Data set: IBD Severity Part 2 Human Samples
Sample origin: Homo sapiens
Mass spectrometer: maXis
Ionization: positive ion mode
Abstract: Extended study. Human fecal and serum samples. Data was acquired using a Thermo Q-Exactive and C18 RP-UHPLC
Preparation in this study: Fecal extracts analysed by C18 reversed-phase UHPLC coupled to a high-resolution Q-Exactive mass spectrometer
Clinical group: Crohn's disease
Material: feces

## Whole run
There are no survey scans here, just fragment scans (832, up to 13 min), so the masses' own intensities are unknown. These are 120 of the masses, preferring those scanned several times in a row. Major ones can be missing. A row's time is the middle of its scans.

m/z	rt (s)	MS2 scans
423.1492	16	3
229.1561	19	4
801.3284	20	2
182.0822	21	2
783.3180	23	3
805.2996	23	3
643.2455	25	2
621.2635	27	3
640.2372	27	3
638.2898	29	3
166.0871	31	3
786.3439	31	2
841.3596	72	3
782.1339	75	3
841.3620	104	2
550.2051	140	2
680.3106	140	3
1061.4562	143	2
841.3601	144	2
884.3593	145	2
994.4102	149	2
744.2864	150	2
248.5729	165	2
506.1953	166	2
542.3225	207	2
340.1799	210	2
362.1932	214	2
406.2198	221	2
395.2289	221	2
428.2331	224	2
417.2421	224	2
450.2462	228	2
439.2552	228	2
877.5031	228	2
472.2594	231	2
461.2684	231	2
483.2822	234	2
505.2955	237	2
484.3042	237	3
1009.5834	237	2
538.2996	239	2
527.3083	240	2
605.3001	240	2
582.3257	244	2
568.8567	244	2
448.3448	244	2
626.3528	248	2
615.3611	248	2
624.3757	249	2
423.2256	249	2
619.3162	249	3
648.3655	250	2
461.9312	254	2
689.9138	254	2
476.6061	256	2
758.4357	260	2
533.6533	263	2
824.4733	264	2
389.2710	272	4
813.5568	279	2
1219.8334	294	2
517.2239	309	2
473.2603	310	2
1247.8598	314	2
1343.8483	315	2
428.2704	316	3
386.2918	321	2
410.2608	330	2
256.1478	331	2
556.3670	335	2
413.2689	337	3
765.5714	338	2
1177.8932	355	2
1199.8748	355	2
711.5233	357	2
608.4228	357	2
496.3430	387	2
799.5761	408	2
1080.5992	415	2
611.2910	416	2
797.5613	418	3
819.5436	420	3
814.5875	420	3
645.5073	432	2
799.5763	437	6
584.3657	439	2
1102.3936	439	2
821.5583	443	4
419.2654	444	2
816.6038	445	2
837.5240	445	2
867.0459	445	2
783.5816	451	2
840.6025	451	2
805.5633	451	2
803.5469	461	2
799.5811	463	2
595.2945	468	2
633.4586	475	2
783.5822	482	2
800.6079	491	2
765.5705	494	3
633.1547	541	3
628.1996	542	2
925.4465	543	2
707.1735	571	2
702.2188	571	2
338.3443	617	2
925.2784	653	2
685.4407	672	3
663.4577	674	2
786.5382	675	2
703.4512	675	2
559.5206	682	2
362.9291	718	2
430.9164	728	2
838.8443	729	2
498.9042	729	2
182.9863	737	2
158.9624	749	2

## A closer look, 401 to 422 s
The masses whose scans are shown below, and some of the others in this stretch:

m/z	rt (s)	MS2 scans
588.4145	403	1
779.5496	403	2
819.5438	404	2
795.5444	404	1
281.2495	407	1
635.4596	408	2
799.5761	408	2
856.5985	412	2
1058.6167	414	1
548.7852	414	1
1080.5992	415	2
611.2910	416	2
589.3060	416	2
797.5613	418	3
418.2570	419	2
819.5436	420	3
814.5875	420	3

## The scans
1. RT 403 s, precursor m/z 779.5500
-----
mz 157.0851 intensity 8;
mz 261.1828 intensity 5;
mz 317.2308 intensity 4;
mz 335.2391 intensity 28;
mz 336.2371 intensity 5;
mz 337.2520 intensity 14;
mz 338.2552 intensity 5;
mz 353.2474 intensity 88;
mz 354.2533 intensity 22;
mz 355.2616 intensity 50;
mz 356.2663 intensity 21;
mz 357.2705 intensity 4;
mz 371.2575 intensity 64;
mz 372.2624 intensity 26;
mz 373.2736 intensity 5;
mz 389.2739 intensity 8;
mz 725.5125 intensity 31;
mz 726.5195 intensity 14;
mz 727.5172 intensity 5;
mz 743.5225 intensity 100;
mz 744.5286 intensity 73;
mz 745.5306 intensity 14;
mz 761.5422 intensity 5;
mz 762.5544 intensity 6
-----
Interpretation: Losses from the precursor: 2 H2O to 743.5225, 3 H2O to 725.5125. Tentative composition C48H75O8+. Confidence 0.70. Class: Steroids and steroid derivatives.

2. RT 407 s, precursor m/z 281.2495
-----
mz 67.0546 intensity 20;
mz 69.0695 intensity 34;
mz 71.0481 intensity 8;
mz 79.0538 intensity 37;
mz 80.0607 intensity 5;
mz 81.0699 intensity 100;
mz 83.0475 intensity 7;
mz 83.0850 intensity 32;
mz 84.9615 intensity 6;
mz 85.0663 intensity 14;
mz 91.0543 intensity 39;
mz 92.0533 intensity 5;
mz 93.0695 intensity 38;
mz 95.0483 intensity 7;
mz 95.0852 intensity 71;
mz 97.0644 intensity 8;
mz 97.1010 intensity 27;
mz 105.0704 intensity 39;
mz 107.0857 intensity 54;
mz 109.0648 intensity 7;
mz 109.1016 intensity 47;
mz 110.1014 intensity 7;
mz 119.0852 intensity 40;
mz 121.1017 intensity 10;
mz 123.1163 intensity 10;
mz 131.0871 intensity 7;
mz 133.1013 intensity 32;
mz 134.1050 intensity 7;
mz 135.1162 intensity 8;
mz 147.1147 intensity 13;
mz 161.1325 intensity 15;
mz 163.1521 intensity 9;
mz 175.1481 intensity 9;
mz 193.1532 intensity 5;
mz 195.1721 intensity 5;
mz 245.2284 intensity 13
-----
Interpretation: A weak lead: FA 18:1;O, C18H34O3, [M+H-H2O]+. Confidence 0.56.

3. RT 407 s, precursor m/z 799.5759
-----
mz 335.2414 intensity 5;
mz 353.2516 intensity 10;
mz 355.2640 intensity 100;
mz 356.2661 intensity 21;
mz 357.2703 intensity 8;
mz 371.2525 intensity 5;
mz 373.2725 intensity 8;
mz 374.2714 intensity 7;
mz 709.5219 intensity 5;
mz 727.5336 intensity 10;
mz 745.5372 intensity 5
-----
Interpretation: Tentatively CC(CCC(=O)OC1CCC2(C)C(C1)CC(O)C1C2CC(O)C2(C)C(C(C)CCC(=O)O)CCC12)C1CCC2C3C(O)CC4CC(O)CCC4(C)C3CC(O)C12C or a related isomer (C48H78O9, [M+H]+). Confidence 0.51.
Ranked candidates for C48H78O9 [M+H]+: CC(CCC(=O)OC1CCC2(C)C(C1)CC(O)C1C2CC(O)C2(C)C(C(C)CCC(=O)O)CCC12)C1CCC2C3C(O)CC4CC(O)CCC4(C)C3CC(O)C12C (38%); CC(CCC(=O)OC(=O)CCC(C)C1CCC2C3C(O)CC4CC(O)CCC4(C)C3CC(O)C12C)C1CCC2C3C(O)CC4CC(O)CCC4(C)C3CC(O)C12C (32%); other (30%)

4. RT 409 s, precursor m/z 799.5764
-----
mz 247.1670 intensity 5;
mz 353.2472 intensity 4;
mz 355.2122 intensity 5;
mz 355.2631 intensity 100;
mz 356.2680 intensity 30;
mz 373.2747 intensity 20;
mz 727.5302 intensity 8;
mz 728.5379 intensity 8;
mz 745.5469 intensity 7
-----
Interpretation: Tentatively CC(CCC(=O)OC1CCC2(C)C(C1)CC(O)C1C2CC(O)C2(C)C(C(C)CCC(=O)O)CCC12)C1CCC2C3C(O)CC4CC(O)CCC4(C)C3CC(O)C12C or a related isomer (C48H78O9, [M+H]+). Confidence 0.51.
Ranked candidates for C48H78O9 [M+H]+: CC(CCC(=O)OC1CCC2(C)C(C1)CC(O)C1C2CC(O)C2(C)C(C(C)CCC(=O)O)CCC12)C1CCC2C3C(O)CC4CC(O)CCC4(C)C3CC(O)C12C (38%); CC(CCC(=O)OC(=O)CCC(C)C1CCC2C3C(O)CC4CC(O)CCC4(C)C3CC(O)C12C)C1CCC2C3C(O)CC4CC(O)CCC4(C)C3CC(O)C12C (32%); other (30%)

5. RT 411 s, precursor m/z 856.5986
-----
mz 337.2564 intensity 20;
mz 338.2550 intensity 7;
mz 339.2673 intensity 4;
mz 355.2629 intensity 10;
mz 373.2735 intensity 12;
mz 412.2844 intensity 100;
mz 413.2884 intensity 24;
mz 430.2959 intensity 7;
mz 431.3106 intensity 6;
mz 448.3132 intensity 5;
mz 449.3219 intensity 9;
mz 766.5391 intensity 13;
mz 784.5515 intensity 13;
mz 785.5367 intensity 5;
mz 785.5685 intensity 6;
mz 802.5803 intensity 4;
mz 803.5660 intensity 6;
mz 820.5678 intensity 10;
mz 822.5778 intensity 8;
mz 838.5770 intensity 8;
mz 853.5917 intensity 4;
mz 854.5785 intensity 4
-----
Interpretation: Tentatively CC(CCC(=O)OC1CCC2(C)C(C1)CC(O)C1C2CC(O)C2(C)C(C(C)CCC(=O)NCC(=O)O)CCC12)C1CCC2C3C(O)CC4CC(O)CCC4(C)C3CC(O)C12C or a related isomer (C50H81NO10, [M+H]+). Confidence 0.51. Class: Steroids and steroid derivatives.
Ranked candidates for C50H81NO10 [M+H]+: CC(CCC(=O)OC1CCC2(C)C(C1)CC(O)C1C2CC(O)C2(C)C(C(C)CCC(=O)NCC(=O)O)CCC12)C1CCC2C3C(O)CC4CC(O)CCC4(C)C3CC(O)C12C (31%); CC(CCC(=O)NCC(=O)OC1CCC2(C)C(C1)CC(O)C1C2CC(O)C2(C)C(C(C)CCC(=O)O)CCC12)C1CCC2C3C(O)CC4CC(O)CCC4(C)C3CC(O)C12C (27%); other (42%)

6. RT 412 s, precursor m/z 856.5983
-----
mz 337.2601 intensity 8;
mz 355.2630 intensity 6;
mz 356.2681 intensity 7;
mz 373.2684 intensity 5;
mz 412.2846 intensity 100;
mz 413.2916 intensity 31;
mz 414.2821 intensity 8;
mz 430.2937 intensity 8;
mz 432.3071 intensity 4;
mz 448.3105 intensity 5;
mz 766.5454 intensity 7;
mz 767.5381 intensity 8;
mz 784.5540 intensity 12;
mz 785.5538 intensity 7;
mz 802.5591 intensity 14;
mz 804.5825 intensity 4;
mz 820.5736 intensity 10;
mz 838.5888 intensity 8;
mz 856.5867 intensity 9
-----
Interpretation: Losses from the precursor: 3 H2O to 802.5591. Tentatively CC(CCC(=O)OC1CCC2(C)C(C1)CC(O)C1C2CC(O)C2(C)C(C(C)CCC(=O)NCC(=O)O)CCC12)C1CCC2C3C(O)CC4CC(O)CCC4(C)C3CC(O)C12C or a related isomer (C50H81NO10, [M+H]+). Confidence 0.51.
Ranked candidates for C50H81NO10 [M+H]+: CC(CCC(=O)OC1CCC2(C)C(C1)CC(O)C1C2CC(O)C2(C)C(C(C)CCC(=O)NCC(=O)O)CCC12)C1CCC2C3C(O)CC4CC(O)CCC4(C)C3CC(O)C12C (31%); CC(CCC(=O)NCC(=O)OC1CCC2(C)C(C1)CC(O)C1C2CC(O)C2(C)C(C(C)CCC(=O)O)CCC12)C1CCC2C3C(O)CC4CC(O)CCC4(C)C3CC(O)C12C (27%); other (42%)

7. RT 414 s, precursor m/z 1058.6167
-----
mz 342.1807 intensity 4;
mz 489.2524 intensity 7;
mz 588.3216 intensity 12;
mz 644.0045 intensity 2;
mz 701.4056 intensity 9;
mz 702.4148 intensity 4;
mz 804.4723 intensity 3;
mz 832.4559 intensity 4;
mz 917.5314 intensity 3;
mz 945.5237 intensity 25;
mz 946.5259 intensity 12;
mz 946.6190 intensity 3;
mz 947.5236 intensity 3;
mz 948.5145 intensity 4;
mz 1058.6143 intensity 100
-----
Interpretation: Tentatively Cyclolinopeptide B, CCC(C)C1NC(=O)C(C(C)C)NC(=O)C(Cc2ccccc2)NC(=O)C(Cc2ccccc2)NC(=O)C2CCCN2C(=O)C2CCCN2C(=O)C(C(C)CC)NC(=O)C(CC(C)C)NC(=O)C(CCSC)NC1=O or a related isomer (C56H83N9O9S, [M+H]+). Confidence 0.57.

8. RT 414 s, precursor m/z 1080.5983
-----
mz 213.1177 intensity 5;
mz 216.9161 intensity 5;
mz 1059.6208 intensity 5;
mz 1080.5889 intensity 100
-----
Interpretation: Appears at about the same time as scan 7, and the two masses fit one molecule, C56H83N9O9S, as [M+H]+ there and [M+Na]+ here. The ion is then C56H83N9NaO9S+.

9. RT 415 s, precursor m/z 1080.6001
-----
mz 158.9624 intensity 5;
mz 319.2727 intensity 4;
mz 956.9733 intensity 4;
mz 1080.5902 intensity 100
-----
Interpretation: Comes out with scan 7, and the two masses fit one molecule, C56H83N9O9S, as [M+H]+ there and [M+Na]+ here. Tentatively Cyclolinopeptide B, CCC(C)C1NC(=O)C(C(C)C)NC(=O)C(Cc2ccccc2)NC(=O)C(Cc2ccccc2)NC(=O)C2CCCN2C(=O)C2CCCN2C(=O)C(C(C)CC)NC(=O)C(CC(C)C)NC(=O)C(CCSC)NC1=O or a related isomer (C56H83N9O9S, [M+Na]+). Another ion of the same compound would help confirm this. Confidence 0.52.

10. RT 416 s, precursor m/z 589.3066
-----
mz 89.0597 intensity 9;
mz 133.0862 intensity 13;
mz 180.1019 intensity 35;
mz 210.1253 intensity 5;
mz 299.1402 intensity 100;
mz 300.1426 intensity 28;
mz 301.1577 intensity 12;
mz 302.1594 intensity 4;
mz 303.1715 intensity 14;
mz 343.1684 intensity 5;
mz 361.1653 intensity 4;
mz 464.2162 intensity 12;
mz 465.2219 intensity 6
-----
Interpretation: Tentatively C=CC1=C(C)C(Cc2[nH]c(Cc3[nH]c(C=C4NC(=O)C(C)=C4CC)c(C)c3CCC(=O)O)c(CCC(=O)O)c2C)NC1=O or a related isomer (C33H40N4O6, [M+H]+). Confidence 0.51. Class: Tetrapyrroles and derivatives.

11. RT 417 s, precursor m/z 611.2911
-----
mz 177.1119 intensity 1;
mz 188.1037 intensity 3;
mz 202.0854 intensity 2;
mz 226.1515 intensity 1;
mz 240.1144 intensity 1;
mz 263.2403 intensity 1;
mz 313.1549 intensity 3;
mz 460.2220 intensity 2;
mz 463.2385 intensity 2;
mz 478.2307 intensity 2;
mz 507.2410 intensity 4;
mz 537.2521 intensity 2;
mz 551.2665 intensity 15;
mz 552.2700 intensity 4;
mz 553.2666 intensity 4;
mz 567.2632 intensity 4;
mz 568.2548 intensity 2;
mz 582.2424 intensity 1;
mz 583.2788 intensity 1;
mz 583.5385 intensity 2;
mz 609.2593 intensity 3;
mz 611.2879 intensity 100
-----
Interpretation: Losses from the precursor: C2H4O2 to 551.2665. Tentative composition C35H39N4O6+. A better scan would help confirm this.

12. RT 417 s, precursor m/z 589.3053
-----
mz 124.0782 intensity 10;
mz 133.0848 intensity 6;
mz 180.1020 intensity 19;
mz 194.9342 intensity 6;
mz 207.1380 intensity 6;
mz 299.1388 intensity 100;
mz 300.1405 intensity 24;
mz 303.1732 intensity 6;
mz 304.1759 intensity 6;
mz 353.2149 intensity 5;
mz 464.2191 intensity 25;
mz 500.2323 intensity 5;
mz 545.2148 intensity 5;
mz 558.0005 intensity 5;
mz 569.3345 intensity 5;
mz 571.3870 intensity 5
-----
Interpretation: Tentatively C=CC1=C(C)C(Cc2[nH]c(Cc3[nH]c(C=C4NC(=O)C(C)=C4CC)c(C)c3CCC(=O)O)c(CCC(=O)O)c2C)NC1=O or a related isomer (C33H40N4O6, [M+H]+). Confidence 0.51.

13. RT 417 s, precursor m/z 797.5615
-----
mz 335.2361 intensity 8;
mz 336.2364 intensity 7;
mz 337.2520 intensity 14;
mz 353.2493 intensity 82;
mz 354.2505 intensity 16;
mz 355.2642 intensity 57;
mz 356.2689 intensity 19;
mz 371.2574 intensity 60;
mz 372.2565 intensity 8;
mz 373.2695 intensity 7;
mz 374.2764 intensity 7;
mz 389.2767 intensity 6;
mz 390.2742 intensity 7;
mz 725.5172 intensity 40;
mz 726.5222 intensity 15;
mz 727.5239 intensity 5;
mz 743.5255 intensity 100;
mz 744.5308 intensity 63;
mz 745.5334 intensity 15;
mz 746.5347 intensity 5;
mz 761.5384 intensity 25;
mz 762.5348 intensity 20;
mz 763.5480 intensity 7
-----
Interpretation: Losses from the precursor: 3 H2O to 743.5255. Tentative composition C48H77O9+. Confidence 0.55.
Ranked candidates for C48H76O9 [M+H]+: CC(CCC(=O)OC1CCC2(C)C(C1)CC(O)C1C2CC(O)C2(C)C(C(C)CCC(=O)O)CCC12)C1CCC2C3C(=O)CC4CC(O)CCC4(C)C3CC(O)C12C (in silico) (19%); other (81%)

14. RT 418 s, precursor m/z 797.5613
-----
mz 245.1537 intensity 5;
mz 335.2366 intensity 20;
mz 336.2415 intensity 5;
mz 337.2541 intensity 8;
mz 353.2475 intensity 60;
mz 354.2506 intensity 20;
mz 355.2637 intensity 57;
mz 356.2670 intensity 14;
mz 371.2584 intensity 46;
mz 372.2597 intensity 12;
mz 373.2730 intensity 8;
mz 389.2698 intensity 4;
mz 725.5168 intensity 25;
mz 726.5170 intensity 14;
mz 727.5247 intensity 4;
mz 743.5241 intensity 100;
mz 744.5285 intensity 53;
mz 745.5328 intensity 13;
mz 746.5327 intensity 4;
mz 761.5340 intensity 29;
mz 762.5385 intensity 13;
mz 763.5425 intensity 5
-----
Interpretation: Losses from the precursor: 2 H2O to 761.5340, 3 H2O to 743.5241. Tentative composition C48H77O9+. Confidence 0.55.
Ranked candidates for C48H76O9 [M+H]+: CC(CCC(=O)OC1CCC2(C)C(C1)CC(O)C1C2CC(O)C2(C)C(C(C)CCC(=O)O)CCC12)C1CCC2C3C(=O)CC4CC(O)CCC4(C)C3CC(O)C12C (in silico) (19%); other (81%)

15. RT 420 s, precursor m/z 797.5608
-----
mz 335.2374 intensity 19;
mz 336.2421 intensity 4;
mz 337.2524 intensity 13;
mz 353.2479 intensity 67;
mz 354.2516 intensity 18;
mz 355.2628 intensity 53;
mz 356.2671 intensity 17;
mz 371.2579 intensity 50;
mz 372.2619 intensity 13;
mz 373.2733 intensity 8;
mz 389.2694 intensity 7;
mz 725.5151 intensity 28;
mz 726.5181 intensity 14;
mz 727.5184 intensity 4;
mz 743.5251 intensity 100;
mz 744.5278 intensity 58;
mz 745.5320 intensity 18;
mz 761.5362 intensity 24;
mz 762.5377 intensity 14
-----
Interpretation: Losses from the precursor: 2 H2O to 761.5362, 3 H2O to 743.5251. Tentative composition C48H77O9+. Confidence 0.55.
Ranked candidates for C48H76O9 [M+H]+: CC(CCC(=O)OC1CCC2(C)C(C1)CC(O)C1C2CC(O)C2(C)C(C(C)CCC(=O)O)CCC12)C1CCC2C3C(=O)CC4CC(O)CCC4(C)C3CC(O)C12C (in silico) (19%); other (81%)

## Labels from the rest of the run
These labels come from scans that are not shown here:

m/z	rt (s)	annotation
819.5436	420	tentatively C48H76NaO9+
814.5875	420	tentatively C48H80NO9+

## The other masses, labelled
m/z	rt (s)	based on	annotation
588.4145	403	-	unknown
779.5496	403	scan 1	tentatively C48H75O8+
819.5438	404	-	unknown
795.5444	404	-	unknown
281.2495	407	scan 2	tentatively FA 18:1;O, C18H34O3 [M+H-H2O]+
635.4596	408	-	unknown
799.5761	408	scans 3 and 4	tentatively CC(CCC(=O)OC1CCC2(C)C(C1)CC(O)C1C2CC(O)C2(C)C(C(C)CCC(=O)O)CCC12)C1CCC2C3C(O)CC4CC(O)CCC4(C)C3CC(O)C12C or an isomer, C48H78O9 [M+H]+
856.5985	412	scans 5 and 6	tentatively CC(CCC(=O)OC1CCC2(C)C(C1)CC(O)C1C2CC(O)C2(C)C(C(C)CCC(=O)NCC(=O)O)CCC12)C1CCC2C3C(O)CC4CC(O)CCC4(C)C3CC(O)C12C or an isomer, C50H81NO10 [M+H]+
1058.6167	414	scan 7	tentatively Cyclolinopeptide B or an isomer, C56H83N9O9S [M+H]+
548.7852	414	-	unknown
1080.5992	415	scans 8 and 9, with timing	probably [M+Na]+ of the molecule that gives 1058.6167 (tentatively Cyclolinopeptide B or an isomer)
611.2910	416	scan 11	tentatively C35H39N4O6+
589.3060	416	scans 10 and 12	tentatively C=CC1=C(C)C(Cc2[nH]c(Cc3[nH]c(C=C4NC(=O)C(C)=C4CC)c(C)c3CCC(=O)O)c(CCC(=O)O)c2C)NC1=O or an isomer, C33H40N4O6 [M+H]+
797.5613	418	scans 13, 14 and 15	tentatively C48H77O9+
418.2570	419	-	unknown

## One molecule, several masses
- At 414 s, 2 masses probably come from one molecule, tentatively Cyclolinopeptide B or an isomer (C56H83N9O9S): 1058.6167 [M+H]+ and 1080.5992 [M+Na]+.